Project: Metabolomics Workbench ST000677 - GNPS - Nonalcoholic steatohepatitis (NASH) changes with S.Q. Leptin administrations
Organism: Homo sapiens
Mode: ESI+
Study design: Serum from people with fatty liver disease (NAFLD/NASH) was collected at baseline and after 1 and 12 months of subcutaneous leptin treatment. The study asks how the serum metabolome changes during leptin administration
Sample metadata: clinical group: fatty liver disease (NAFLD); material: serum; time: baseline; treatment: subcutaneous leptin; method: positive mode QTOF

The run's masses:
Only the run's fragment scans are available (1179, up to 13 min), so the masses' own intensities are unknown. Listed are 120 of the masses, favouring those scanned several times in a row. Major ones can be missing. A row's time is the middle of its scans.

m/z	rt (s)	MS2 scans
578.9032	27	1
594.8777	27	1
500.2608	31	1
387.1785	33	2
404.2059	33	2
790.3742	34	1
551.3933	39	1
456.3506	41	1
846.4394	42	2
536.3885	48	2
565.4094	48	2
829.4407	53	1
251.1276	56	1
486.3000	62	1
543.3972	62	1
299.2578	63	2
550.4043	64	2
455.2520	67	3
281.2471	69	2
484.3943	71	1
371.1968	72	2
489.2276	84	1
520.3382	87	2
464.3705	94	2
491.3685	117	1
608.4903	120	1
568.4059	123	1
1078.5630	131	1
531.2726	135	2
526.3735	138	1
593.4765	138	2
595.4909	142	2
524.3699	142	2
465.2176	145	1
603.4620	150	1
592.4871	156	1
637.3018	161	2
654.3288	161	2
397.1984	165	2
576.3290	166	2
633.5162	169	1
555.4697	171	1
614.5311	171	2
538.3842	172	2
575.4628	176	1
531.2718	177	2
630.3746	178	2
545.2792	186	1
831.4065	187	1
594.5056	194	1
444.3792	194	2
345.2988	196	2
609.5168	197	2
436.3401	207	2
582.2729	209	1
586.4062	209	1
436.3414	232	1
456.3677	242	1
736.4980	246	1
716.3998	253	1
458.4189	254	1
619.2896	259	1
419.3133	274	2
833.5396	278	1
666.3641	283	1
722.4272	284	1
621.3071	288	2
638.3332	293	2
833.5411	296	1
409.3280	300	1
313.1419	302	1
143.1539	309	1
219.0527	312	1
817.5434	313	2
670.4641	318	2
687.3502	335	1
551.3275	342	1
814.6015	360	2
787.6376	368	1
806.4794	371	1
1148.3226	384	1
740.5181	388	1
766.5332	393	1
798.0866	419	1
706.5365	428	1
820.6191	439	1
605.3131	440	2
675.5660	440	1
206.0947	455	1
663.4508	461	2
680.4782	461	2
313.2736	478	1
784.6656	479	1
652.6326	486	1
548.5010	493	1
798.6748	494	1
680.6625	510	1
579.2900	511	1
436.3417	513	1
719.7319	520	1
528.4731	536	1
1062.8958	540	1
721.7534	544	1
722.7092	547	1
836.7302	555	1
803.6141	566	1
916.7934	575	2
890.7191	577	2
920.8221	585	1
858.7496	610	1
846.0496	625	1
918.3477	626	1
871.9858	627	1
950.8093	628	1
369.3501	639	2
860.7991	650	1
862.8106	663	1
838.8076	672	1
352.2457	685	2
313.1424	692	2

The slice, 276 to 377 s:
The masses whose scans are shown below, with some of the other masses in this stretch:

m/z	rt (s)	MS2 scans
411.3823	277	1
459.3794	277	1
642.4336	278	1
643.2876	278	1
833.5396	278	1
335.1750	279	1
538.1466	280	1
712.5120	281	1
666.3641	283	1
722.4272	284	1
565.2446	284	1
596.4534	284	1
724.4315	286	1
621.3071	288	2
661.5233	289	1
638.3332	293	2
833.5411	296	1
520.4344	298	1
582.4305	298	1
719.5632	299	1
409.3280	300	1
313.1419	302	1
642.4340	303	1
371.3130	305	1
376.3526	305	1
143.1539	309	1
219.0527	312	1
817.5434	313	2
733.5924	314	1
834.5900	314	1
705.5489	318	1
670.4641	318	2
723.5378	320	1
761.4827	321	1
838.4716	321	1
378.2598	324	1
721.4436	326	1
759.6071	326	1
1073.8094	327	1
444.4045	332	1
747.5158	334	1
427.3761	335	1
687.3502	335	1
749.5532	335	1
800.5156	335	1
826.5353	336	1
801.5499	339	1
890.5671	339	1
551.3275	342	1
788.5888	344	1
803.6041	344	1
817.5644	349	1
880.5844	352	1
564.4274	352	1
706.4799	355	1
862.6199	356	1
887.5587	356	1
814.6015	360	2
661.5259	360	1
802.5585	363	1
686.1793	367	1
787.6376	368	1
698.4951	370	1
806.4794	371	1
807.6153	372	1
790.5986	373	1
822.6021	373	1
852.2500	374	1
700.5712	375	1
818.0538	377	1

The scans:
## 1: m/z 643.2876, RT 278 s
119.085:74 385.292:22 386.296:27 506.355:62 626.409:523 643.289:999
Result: The ion is C33H50NaO7P2+. Another ion of the same compound would help confirm this.

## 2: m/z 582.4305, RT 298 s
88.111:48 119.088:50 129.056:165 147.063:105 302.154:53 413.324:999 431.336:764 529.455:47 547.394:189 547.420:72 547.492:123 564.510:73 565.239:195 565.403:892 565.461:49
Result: Losses from the precursor: NH3 to 565.403, H2O + NH3 to 547.394. Formula candidates: C37H60NO2S+ 0.31. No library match.

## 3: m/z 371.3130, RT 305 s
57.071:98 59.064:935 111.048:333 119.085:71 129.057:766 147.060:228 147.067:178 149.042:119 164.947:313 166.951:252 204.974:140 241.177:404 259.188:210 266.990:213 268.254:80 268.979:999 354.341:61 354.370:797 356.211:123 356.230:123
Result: The ion is C22H43O4+. A better scan would help confirm this. Much of the strong signal is not assigned to this ion.

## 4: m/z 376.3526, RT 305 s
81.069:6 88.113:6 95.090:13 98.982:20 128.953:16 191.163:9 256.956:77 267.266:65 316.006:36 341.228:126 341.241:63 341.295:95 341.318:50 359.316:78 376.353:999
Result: Losses from the precursor: H2O + NH3 to 341.318. Small ions: 88.113 C5H14N+. No confident formula. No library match.

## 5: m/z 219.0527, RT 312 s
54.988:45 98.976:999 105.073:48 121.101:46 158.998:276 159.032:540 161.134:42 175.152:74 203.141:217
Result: Reads as metal adduct ion.

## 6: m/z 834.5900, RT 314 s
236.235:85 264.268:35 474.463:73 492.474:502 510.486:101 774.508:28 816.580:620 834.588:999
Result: Tentatively the lipid Hex2Cer 32:1;O2 (C44H83NO13, [M+H]+).
Peaks:
264.268 C18H34N+
474.463 C32H60NO+
492.474 C32H62NO2+
510.486 C32H64NO3+
816.580 C44H82NO12+ (H2O lost)
834.588 C44H84NO13+ (precursor)

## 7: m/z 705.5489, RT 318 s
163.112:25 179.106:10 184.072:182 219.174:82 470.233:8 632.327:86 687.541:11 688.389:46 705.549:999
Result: Tentatively the lipid SM 33:1;O3 (C38H77N2O7P, [M+H]+).
Peaks:
163.112 C11H15O+
179.106 C11H15O2+
184.072 C5H15NO4P+
219.174 C15H23O+
687.541 C38H76N2O6P+ (H2O lost)
705.549 C38H78N2O7P+ (precursor)

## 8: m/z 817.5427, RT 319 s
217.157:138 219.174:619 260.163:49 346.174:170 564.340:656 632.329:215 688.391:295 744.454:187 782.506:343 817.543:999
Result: Likely formula C48H69N3O7 ([M+NH4]+, ion C48H73N4O7+). Likely class: Benzene and substituted derivatives.
Peaks:
219.174 C15H23O+
260.163 C16H22NO2+
346.174 C18H24N3O4+
564.340 C33H46N3O5+
632.329 C36H46N3O7+
688.391 C40H54N3O7+
744.454 C44H62N3O7+ (C4H11N lost)
782.506 C48H68N3O6+ (H2O + NH3 lost)
817.543 C48H73N4O7+ (precursor)
Possible structures for C48H69N3O7 [M+NH4]+ (probability):
CC(C)(C)c1cc(Cn2c(=O)n(Cc3cc(C(C)(C)C)c(O)c(C(C)(C)C)c3)c(=O)n(C(O)c3cc(C(C)(C)C)c(O)c(C(C)(C)C)c3)c2=O)cc(C(C)(C)C)c1O (in silico) 12%
CC(C)(C)c1cc(Cn2c(=O)n(Cc3cc(C(C)(C)C)c(O)c(C(C)(C)C)c3)c(=O)n(Cc3cc(C(C)(C)C)c(O)c(C(C)(C)CO)c3)c2=O)cc(C(C)(C)C)c1O (in silico) 4%
none of these 84%

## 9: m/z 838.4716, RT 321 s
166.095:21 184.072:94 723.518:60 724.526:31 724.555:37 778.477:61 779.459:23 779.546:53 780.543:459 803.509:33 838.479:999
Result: Best ion formula, uncertain: C48H69KN3O7+. Another ion of the same compound would help confirm this.

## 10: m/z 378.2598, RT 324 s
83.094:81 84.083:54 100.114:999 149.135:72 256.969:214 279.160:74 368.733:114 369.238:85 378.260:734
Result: Best ion formula, uncertain: C22H36NO4+. A better scan would help confirm this.

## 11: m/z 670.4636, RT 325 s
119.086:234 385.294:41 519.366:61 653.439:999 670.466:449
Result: Likely formula C40H60O7 ([M+NH4]+, ion C40H64NO7+).
Peaks:
119.086 C9H11+
385.294 C22H41O5+
519.366 C31H51O6+
653.439 C40H61O7+ (NH3 lost)
670.466 C40H64NO7+ (precursor)

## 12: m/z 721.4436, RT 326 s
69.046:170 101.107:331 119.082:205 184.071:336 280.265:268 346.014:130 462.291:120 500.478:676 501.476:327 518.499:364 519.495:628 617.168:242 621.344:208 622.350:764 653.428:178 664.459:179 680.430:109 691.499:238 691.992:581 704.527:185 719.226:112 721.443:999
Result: Small ions: 101.107 C5H13N2+, 69.046 C3H5N2+. No confident formula. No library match.

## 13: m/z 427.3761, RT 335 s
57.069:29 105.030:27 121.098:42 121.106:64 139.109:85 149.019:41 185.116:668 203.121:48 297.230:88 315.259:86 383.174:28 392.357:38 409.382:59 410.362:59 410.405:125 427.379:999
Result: Likely formula C26H50O4 ([M+H]+, ion C26H51O4+). Likely class: Fatty Acyls. A better scan would help confirm this.
Peaks:
57.069 C4H9+
185.116 C10H17O3+
427.379 C26H51O4+ (precursor)
Possible structures for C26H50O4 [M+H]+ (probability):
Dioctyl sebacate, CCCCCCCCOC(=O)CCCCCCCCC(=O)OCCCCCCCC 20%
bis (2ethylhexyl) sebacate, CCCCC(CC)COC(=O)CCCCCCCCC(=O)OCC(CC)CCCC 11%
bis(6-methylheptyl) decanedioate, CC(C)CCCCCOC(=O)CCCCCCCCC(=O)OCCCCCC(C)C 7%
bis(2-ethylhexyl) 2,5-diethylhexanedioate, CCCCC(CC)COC(=O)C(CC)CCC(CC)C(=O)OCC(CC)CCCC 4%
none of these 58%

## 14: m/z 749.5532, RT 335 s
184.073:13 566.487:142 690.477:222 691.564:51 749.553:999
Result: The ion is C41H79N2NaO6P+.

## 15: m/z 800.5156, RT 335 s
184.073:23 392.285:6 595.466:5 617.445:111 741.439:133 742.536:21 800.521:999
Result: Best ion formula, uncertain: C44H76NNaO8P+.

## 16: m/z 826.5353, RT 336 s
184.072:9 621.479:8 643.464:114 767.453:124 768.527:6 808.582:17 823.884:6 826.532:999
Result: The ion is C46H78NNaO8P+.

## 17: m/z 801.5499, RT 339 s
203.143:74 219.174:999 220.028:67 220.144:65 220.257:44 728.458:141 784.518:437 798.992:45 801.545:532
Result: Tentatively Irganox 3114, CC(C)(C)c1cc(Cn2c(=O)n(Cc3cc(C(C)(C)C)c(O)c(C(C)(C)C)c3)c(=O)n(Cc3cc(C(C)(C)C)c(O)c(C(C)(C)C)c3)c2=O)cc(C(C)(C)C)c1O (C48H69N3O6, [M+NH4]+). Likely class: Benzene and substituted derivatives.
Peaks:
203.143 C14H19O+
219.174 C15H23O+
220.144 C12H18N3O+
728.458 C44H62N3O6+ (C4H11N lost)
801.545 C48H73N4O6+ (precursor)
Possible structures for C48H69N3O6 [M+NH4]+ (probability):
Irganox 3114, CC(C)(C)c1cc(Cn2c(=O)n(Cc3cc(C(C)(C)C)c(O)c(C(C)(C)C)c3)c(=O)n(Cc3cc(C(C)(C)C)c(O)c(C(C)(C)C)c3)c2=O)cc(C(C)(C)C)c1O 66%
none of these 34%

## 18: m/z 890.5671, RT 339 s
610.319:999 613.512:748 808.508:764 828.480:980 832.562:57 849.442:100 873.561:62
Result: The ion is C46H85NO13P+.

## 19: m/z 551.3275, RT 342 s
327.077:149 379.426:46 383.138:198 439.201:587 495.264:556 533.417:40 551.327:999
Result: Tentatively bis(2,4-ditert-butylphenyl) phenyl phosphate, CC(C)(C)c1ccc(OP(=O)(Oc2ccccc2)Oc2ccc(C(C)(C)C)cc2C(C)(C)C)c(C(C)(C)C)c1 (C34H47O4P, [M+H]+). Likely class: Organic phosphoric acids and derivatives.
Peaks:
327.077 C18H16O4P+
383.138 C22H24O4P+
439.201 C26H32O4P+
495.264 C30H40O4P+ (C4H8 lost)
551.327 C34H48O4P+ (precursor)
Possible structures for C34H47O4P [M+H]+ (probability):
bis(2,4-ditert-butylphenyl) phenyl phosphate, CC(C)(C)c1ccc(OP(=O)(Oc2ccccc2)Oc2ccc(C(C)(C)C)cc2C(C)(C)C)c(C(C)(C)C)c1 55%
none of these 45%

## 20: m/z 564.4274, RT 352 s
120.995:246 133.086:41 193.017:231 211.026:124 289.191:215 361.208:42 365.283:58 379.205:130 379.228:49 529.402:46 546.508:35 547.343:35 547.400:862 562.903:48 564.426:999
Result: Best ion formula, uncertain: C30H62NO6S+. A better scan would help confirm this.
Peaks:
120.995 C3H5O3S+
193.017 C6H9O5S+
211.026 C6H11O6S+
547.400 C30H59O6S+ (NH3 lost)
564.426 C30H62NO6S+ (precursor)

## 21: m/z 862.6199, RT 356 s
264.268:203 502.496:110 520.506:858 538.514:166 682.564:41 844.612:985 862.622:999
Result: Tentatively the lipid Hex2Cer 34:1;O2 (C46H87NO13, [M+H]+).
Peaks:
264.268 C18H34N+
502.496 C34H64NO+
520.506 C34H66NO2+
682.564 C40H76NO7+
844.612 C46H86NO12+ (H2O lost)
862.622 C46H88NO13+ (precursor)

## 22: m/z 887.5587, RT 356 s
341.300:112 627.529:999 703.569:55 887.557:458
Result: Tentatively the lipid PI 38:4 (C47H83O13P, [M+H]+).

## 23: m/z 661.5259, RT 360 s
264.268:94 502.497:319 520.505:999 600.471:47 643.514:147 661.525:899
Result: Probably PE-Cer 34:1;O2, C36H73N2O6P, as [M+H]+.
Peaks:
264.268 C18H34N+
502.497 C34H64NO+
520.505 C34H66NO2+
600.471 C34H67NO5P+ (C2H7NO lost)
643.514 C36H72N2O5P+ (H2O lost)
661.525 C36H74N2O6P+ (precursor)

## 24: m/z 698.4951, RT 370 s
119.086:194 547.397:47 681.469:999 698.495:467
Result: Best ion formula, uncertain: C42H68NO7+.
Peaks:
119.086 C9H11+
547.397 C33H55O6+
681.469 C42H65O7+ (NH3 lost)
698.495 C42H68NO7+ (precursor)
Possible structures for C42H64O7 [M+NH4]+ (probability):
CCCCCCCCCCCCCCCCCC(=O)OCC(O)C1OC(c2ccc(C)c(C)c2)OC2COC(c3ccc(C)c(C)c3)OC21 14%
none of these 86%

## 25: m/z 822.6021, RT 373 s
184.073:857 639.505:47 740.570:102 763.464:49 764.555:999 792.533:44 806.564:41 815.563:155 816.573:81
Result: Likely formula C47H84NO8P ([M+H]+, ion C47H85NO8P+). A better scan would help confirm this.
Peaks:
184.073 C5H15NO4P+
740.570 C46H79NO4P+
764.555 C44H79NO7P+ (C3H6O lost)
806.564 C46H81NO8P+ (CH4 lost)

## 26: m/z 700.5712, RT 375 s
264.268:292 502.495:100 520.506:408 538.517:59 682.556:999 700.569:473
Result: Tentatively the lipid HexCer 34:1;O2 (C40H77NO8, [M+H]+).
Peaks:
264.268 C18H34N+
502.495 C34H64NO+
520.506 C34H66NO2+
538.517 C34H68NO3+
682.556 C40H76NO7+ (H2O lost)
700.569 C40H78NO8+ (precursor)

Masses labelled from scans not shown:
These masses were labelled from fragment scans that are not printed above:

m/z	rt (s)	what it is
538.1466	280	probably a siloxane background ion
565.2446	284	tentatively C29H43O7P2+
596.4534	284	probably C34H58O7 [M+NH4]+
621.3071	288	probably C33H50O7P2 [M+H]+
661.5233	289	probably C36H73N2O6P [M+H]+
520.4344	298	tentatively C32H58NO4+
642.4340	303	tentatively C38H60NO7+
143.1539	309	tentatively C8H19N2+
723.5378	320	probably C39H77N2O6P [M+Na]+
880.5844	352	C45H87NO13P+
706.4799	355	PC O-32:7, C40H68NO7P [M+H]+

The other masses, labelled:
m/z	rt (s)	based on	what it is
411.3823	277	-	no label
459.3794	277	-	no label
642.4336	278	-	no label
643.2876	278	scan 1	probably C33H50NaO7P2+
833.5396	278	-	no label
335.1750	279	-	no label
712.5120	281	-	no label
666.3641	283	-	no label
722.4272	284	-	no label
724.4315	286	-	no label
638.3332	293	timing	probably [M+NH4]+ of the molecule that gives 621.3071 (C33H50O7P2)
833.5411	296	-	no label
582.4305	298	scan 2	no label
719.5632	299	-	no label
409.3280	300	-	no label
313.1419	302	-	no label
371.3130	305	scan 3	probably C22H43O4+ (the spectrum may be mixed)
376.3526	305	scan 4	no label
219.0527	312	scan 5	probably a metal adduct ion
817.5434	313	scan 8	probably C48H69N3O7 [M+NH4]+
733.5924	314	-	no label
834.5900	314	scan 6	tentatively Hex2Cer 32:1;O2, C44H83NO13 [M+H]+
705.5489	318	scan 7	tentatively SM 33:1;O3, C38H77N2O7P [M+H]+
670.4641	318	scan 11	probably C40H60O7 [M+NH4]+
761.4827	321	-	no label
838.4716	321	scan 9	tentatively C48H69KN3O7+
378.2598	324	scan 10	tentatively C22H36NO4+
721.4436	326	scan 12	no label
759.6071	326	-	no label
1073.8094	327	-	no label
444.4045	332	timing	probably [M+NH4]+ of the molecule that gives 427.3761 (C26H50O4)
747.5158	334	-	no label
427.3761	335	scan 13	probably C26H50O4 [M+H]+
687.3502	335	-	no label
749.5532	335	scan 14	probably C41H79N2NaO6P+
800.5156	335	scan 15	tentatively C44H76NNaO8P+
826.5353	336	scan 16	probably C46H78NNaO8P+
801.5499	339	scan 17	tentatively Irganox 3114, C48H69N3O6 [M+NH4]+, usually a lab contaminant
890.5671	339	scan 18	probably C46H85NO13P+
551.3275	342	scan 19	tentatively bis(2,4-ditert-butylphenyl) phenyl phosphate, C34H47O4P [M+H]+, usually a lab contaminant
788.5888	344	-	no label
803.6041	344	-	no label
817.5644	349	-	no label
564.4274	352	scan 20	tentatively C30H62NO6S+
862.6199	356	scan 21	tentatively Hex2Cer 34:1;O2, C46H87NO13 [M+H]+
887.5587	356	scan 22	tentatively PI 38:4, C47H83O13P [M+H]+
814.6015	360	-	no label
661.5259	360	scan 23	likely PE-Cer 34:1;O2, C36H73N2O6P [M+H]+
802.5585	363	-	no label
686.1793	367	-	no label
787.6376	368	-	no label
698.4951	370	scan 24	tentatively C42H68NO7+
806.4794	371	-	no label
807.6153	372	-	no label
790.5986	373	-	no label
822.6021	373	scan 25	probably C47H84NO8P [M+H]+
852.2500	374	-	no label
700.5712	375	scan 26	tentatively HexCer 34:1;O2, C40H77NO8 [M+H]+
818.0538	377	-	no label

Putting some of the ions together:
- At 288 s, 2 masses probably come from one molecule, C33H50O7P2: 621.3071 [M+H]+ and 638.3332 [M+NH4]+.
- At 335 s, 2 masses probably come from one molecule, C26H50O4: 427.3761 [M+H]+ and 444.4045 [M+NH4]+.